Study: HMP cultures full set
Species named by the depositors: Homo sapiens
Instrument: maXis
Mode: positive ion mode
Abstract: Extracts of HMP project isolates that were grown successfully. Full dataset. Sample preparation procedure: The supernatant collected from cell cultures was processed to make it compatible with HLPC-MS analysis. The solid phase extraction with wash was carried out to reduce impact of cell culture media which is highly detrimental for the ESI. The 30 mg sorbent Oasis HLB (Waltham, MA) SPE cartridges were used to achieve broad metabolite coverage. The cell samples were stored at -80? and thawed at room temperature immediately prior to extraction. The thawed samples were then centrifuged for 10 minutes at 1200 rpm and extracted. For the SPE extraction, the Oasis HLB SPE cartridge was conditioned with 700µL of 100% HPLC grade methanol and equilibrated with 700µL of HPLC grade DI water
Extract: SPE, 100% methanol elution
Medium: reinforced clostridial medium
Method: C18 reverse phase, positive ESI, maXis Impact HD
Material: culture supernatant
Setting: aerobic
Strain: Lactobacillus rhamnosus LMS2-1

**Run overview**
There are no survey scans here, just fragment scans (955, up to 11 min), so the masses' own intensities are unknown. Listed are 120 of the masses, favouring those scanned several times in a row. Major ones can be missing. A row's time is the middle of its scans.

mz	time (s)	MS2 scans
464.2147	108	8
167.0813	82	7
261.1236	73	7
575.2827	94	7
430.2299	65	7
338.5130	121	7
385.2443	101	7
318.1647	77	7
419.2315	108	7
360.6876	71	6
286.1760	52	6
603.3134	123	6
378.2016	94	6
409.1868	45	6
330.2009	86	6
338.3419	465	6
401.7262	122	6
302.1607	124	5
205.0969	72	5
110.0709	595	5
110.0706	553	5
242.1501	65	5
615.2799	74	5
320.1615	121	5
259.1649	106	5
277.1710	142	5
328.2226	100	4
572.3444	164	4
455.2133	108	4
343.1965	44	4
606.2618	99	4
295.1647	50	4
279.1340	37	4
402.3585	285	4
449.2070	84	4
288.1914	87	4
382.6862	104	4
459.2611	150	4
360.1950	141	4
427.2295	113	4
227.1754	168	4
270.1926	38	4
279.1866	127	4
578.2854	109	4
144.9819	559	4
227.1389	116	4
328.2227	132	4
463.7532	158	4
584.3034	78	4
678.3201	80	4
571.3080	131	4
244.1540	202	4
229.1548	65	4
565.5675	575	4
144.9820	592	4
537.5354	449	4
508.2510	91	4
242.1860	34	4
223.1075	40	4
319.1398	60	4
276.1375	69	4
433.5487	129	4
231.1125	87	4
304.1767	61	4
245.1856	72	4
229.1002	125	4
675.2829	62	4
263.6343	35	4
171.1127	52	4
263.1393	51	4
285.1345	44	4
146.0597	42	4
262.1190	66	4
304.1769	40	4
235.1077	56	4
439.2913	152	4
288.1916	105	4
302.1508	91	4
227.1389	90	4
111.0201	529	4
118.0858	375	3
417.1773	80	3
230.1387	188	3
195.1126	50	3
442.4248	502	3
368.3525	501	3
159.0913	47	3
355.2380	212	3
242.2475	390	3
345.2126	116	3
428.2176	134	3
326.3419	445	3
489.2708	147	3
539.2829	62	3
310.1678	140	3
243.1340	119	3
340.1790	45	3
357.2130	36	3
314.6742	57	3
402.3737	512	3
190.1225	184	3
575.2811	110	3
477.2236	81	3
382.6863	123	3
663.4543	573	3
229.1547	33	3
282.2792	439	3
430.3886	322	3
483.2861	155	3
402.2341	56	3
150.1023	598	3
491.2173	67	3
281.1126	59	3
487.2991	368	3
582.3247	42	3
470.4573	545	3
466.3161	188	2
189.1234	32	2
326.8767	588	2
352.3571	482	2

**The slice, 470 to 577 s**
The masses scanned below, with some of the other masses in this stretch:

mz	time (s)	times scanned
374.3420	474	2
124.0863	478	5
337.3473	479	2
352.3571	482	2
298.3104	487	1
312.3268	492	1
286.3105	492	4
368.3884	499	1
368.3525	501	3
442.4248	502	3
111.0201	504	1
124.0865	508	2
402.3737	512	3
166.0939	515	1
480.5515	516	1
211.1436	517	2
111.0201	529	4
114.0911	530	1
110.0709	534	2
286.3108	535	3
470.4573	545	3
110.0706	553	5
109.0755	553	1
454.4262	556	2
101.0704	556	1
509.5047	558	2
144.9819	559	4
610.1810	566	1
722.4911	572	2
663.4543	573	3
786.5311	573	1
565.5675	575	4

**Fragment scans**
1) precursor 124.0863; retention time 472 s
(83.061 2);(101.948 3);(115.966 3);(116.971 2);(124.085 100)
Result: Ion formula C6H10N3+; adduct and structure open. A better scan would help confirm this.

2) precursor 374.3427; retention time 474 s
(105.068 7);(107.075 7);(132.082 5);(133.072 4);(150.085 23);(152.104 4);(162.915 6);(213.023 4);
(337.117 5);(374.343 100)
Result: Tentative composition C25H44NO+. A better scan would help confirm this.

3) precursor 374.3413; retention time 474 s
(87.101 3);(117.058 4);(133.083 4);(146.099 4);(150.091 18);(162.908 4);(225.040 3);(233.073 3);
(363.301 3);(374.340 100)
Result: Tentative composition C25H44NO+.

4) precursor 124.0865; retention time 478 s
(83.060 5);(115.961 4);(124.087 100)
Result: Ion formula C6H10N3+; adduct and structure open. A better scan would help confirm this. (p = 0.98).
Annotated peaks:
- 124.087 C6H10N3+ precursor
- 83.060 C4H7N2+

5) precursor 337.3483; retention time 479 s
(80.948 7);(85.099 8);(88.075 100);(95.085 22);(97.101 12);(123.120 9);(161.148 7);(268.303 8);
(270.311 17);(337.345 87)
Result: By mass alone: 97.101 C7H13+, 95.085 C7H11+, 88.075 C4H10NO+. No formula scored well. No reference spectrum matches.

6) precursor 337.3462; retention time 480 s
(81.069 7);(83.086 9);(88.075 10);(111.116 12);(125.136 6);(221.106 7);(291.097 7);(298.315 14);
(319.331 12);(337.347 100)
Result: By mass alone: 111.116 C8H15+, 88.075 C4H10NO+, 83.086 C6H11+. No formula scored well. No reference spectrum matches.

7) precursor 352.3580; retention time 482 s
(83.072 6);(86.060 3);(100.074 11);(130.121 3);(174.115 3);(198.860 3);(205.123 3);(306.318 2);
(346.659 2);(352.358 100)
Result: Tentative composition C23H46NO+. A better scan would help confirm this.

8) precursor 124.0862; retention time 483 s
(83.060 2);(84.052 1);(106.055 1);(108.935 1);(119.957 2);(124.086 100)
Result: Tentative composition C6H10N3+.

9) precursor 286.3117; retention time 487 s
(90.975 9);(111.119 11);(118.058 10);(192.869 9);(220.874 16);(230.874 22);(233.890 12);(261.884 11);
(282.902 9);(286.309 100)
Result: Tentative composition C18H40NO+. A better scan would help confirm this.

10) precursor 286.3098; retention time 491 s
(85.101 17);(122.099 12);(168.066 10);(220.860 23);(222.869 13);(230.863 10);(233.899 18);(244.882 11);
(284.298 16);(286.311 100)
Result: Tentative composition C18H40NO+.

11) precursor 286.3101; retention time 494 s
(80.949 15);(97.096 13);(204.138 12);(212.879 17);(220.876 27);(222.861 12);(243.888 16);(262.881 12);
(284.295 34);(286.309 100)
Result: Tentative composition C18H40NO+.

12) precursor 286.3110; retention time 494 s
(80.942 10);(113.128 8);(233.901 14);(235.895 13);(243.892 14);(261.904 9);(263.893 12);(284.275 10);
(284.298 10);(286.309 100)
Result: Tentative composition C18H40NO+. A better scan would help confirm this.

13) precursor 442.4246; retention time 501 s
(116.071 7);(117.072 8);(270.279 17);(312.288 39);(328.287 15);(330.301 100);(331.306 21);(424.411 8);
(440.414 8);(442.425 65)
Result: Ion formula C27H56NO3+; adduct and structure open. (p = 0.97).
Annotated peaks:
- 442.425 C27H56NO3+ precursor
- 424.411 C27H54NO2+
- 330.301 C19H40NO3+
- 312.288 C19H38NO2+
- 270.279 C17H36NO+
- 116.071 C5H10NO2+

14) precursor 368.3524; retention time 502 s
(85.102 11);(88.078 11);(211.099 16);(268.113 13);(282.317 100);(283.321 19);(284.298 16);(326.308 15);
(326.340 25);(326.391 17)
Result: Ion formula C23H46NO2+; adduct and structure open.

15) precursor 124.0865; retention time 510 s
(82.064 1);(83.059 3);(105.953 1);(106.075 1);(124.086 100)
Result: Ion formula C6H10N3+; adduct and structure open. A better scan would help confirm this.

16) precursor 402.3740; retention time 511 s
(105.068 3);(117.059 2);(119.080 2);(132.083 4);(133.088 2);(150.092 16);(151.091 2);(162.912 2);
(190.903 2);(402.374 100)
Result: Tentative composition C27H48NO+.

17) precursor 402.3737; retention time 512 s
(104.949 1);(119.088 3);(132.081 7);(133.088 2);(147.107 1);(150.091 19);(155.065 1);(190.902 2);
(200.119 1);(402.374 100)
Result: Tentatively N-octadecyl-3-phenylpropanamide, CCCCCCCCCCCCCCCCCCNC(=O)CCc1ccccc1 or a related isomer (C27H47NO, [M+H]+). A better scan would help confirm this. (p = 0.54).
Annotated peaks:
- 402.374 C27H48NO+ precursor
- 150.091 C9H12NO+
- 132.081 C9H10N+

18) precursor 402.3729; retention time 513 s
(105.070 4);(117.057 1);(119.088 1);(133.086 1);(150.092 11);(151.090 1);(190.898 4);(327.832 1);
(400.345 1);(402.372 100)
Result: Tentatively N-octadecyl-3-phenylpropanamide, CCCCCCCCCCCCCCCCCCNC(=O)CCc1ccccc1 or a related isomer (C27H47NO, [M+H]+). (p = 0.60).
Annotated peaks:
- 402.372 C27H48NO+ precursor
- 150.092 C9H12NO+
- 105.070 C8H9+

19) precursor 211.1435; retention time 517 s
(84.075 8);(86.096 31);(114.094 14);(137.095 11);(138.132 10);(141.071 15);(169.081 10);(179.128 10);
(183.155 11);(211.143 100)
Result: C11H19N2O2+; most likely C11H18N2O2 as [M+H]+. No structure assigned.

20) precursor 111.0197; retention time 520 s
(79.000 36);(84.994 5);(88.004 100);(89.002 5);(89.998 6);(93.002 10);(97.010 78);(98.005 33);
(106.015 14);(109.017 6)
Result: Tentative composition C2H8O3P+. A better scan would help confirm this. Much of the strong signal is not assigned to this ion.

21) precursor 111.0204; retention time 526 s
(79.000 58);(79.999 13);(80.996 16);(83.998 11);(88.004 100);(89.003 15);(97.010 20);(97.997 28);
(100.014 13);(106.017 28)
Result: Tentative composition C2H8O3P+. A better scan would help confirm this. Much of the strong signal is not assigned to this ion.

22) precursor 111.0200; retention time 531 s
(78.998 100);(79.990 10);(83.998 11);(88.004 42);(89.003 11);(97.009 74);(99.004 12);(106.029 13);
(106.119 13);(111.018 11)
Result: Tentative composition C2H8O3P+. A better scan would help confirm this. Much of the strong signal is not assigned to this ion.

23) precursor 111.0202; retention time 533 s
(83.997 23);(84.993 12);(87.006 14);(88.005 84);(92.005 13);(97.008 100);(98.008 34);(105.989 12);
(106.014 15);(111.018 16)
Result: Tentative composition C2H8O3P+. A better scan would help confirm this. Much of the strong signal is not assigned to this ion.

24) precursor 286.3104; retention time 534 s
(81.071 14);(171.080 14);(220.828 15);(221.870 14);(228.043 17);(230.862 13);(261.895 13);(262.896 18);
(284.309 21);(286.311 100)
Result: Tentative composition C18H40NO+. Much of the strong signal is not assigned to this ion.

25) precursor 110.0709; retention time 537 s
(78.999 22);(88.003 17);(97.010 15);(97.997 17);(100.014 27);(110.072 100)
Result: Tentative composition C5H8N3+.

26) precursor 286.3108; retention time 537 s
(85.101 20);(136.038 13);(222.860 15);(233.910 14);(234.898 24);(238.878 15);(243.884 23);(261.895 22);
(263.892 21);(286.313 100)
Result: By mass alone: 85.101 C6H13+. No formula scored well. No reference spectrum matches.

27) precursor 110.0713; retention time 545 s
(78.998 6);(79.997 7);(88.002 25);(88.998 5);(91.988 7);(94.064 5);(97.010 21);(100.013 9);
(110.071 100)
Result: C5H8N3+; most likely C5H7N3 as [M+H]+. No structure assigned.

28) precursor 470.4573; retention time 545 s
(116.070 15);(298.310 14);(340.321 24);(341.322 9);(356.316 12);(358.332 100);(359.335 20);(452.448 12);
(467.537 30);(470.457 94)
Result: Tentative composition C29H60NO3+. (p = 0.81).
Annotated peaks:
- 470.457 C29H60NO3+ precursor
- 358.332 C21H44NO3+
- 356.316 C21H42NO3+
- 340.321 C21H42NO2+
- 298.310 C19H40NO+
- 116.070 C5H10NO2+

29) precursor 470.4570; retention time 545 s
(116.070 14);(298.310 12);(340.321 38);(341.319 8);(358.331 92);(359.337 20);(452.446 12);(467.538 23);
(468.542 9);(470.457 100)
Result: Tentative composition C29H60NO3+. (p = 0.81).
Annotated peaks:
- 470.457 C29H60NO3+ precursor
- 452.446 C29H58NO2+
- 358.331 C21H44NO3+
- 340.321 C21H42NO2+
- 298.310 C19H40NO+
- 116.070 C5H10NO2+

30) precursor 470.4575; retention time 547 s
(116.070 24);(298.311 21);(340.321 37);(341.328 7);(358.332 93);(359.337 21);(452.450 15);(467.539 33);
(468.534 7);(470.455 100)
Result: Tentative composition C29H60NO3+. (p = 0.81).
Annotated peaks:
- 470.455 C29H60NO3+ precursor
- 358.332 C21H44NO3+
- 340.321 C21H42NO2+
- 298.311 C19H40NO+
- 116.070 C5H10NO2+

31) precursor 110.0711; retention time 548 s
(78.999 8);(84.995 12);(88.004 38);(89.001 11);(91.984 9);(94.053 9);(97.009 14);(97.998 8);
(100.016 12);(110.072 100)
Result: Ion formula C5H8N3+; adduct and structure open. A better scan would help confirm this.

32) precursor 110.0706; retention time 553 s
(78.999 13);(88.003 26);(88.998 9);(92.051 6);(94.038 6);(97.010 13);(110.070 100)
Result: C5H8N3+; most likely C5H7N3 as [M+H]+. No structure assigned.

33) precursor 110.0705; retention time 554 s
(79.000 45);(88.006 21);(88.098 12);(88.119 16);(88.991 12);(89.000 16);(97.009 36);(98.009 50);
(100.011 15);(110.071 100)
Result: Tentative composition C5H8N3+. A better scan would help confirm this.

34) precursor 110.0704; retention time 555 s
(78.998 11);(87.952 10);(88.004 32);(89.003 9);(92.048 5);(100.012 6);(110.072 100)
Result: Ion formula C5H8N3+; adduct and structure open. A better scan would help confirm this.

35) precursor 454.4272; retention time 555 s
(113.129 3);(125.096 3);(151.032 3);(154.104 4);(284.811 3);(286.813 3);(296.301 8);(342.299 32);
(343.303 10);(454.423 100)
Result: Tentative composition C28H56NO3+. (p = 0.59).
Annotated peaks:
- 454.423 C28H56NO3+ precursor
- 342.299 C20H40NO3+
- 125.096 C8H13O+

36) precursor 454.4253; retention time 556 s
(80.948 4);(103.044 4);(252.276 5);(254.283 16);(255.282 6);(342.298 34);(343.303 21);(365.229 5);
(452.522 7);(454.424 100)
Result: Tentative composition C28H56NO3+.

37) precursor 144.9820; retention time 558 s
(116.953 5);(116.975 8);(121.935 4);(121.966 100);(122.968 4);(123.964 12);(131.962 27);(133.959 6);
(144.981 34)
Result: Likely inorganic or metal-containing ion. (p = 0.80)

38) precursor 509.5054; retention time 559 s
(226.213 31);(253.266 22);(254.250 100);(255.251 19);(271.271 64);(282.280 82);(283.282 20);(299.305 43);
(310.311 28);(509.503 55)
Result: Ion formula C32H65N2O2+; adduct and structure open. A better scan would help confirm this.

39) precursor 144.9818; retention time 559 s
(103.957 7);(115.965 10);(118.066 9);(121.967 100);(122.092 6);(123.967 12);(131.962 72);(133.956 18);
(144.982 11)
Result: Likely inorganic or metal-containing ion. (p = 0.80)

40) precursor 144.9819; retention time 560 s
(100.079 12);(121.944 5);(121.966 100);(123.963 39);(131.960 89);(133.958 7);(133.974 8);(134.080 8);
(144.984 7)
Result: Likely inorganic or metal-containing ion. (p = 0.80)

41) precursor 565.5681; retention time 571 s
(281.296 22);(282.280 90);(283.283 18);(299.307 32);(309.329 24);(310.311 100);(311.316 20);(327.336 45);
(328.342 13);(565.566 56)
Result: [M+H]+ of C36H72N2O2; probably N-[2-(hexadecanoylamino)ethyl]octadecanamide, CCCCCCCCCCCCCCCCCC(=O)NCCNC(=O)CCCCCCCCCCCCCCC or a near isomer. (p = 0.72).
Annotated peaks:
- 565.566 C36H73N2O2+ precursor
- 327.336 C20H43N2O+
- 310.311 C20H40NO+
- 282.280 C18H36NO+
- 281.296 C18H37N2+

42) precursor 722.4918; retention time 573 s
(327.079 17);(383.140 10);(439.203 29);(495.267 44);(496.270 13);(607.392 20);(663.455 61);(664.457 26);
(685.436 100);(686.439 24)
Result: Tentative composition C44H69NO5P+. (p = 0.58).
Annotated peaks:
- 663.455 C42H64O4P+
- 495.267 C30H40O4P+
- 439.203 C26H32O4P+

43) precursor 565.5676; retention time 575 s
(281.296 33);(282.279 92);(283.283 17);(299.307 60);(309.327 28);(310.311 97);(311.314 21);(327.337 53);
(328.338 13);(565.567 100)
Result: [M+H]+ of C36H72N2O2; probably N-[2-(hexadecanoylamino)ethyl]octadecanamide, CCCCCCCCCCCCCCCCCC(=O)NCCNC(=O)CCCCCCCCCCCCCCC or a near isomer. (p = 0.73).
Annotated peaks:
- 565.567 C36H73N2O2+ precursor
- 327.337 C20H43N2O+
- 310.311 C20H40NO+
- 309.327 C20H41N2+
- 299.307 C18H39N2O+
- 282.279 C18H36NO+
- 281.296 C18H37N2+

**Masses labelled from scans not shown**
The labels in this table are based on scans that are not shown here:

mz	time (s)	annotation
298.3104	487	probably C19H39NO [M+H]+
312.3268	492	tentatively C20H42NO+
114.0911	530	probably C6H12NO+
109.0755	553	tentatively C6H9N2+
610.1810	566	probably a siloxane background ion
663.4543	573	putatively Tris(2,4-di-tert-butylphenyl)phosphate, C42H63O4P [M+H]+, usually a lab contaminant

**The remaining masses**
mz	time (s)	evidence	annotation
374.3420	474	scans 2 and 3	tentatively C25H44NO+
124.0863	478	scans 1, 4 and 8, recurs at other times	probably C6H10N3+ (perhaps background, or a peak's tail)
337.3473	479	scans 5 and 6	unlabelled
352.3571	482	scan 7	tentatively C23H46NO+
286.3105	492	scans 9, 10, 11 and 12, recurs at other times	tentatively C18H40NO+ (perhaps background, or a peak's tail)
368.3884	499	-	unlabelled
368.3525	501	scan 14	probably C23H46NO2+
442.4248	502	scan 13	C27H56NO3+
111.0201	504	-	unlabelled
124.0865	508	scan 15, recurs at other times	probably C6H10N3+ (perhaps background, or a peak's tail)
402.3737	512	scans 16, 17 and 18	tentatively N-octadecyl-3-phenylpropanamide or an isomer, C27H47NO [M+H]+
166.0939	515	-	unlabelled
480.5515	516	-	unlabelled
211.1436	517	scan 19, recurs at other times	probably C11H18N2O2 [M+H]+ (perhaps background, or a peak's tail)
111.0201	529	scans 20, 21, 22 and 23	tentatively C2H8O3P+ (the spectrum may be mixed)
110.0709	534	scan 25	tentatively C5H8N3+
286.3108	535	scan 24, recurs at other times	tentatively C18H40NO+ (the spectrum may be mixed) (perhaps background, or a peak's tail)
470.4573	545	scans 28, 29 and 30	tentatively C29H60NO3+
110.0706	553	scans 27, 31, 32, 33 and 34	probably C5H7N3 [M+H]+
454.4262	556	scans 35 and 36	tentatively C28H56NO3+
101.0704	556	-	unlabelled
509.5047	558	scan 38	probably C32H65N2O2+
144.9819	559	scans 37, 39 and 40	probably an inorganic or metal-containing ion
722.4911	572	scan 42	tentatively C44H69NO5P+
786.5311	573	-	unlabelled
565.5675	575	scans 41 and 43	likely N-[2-(hexadecanoylamino)ethyl]octadecanamide or an isomer, C36H72N2O2 [M+H]+, usually a lab contaminant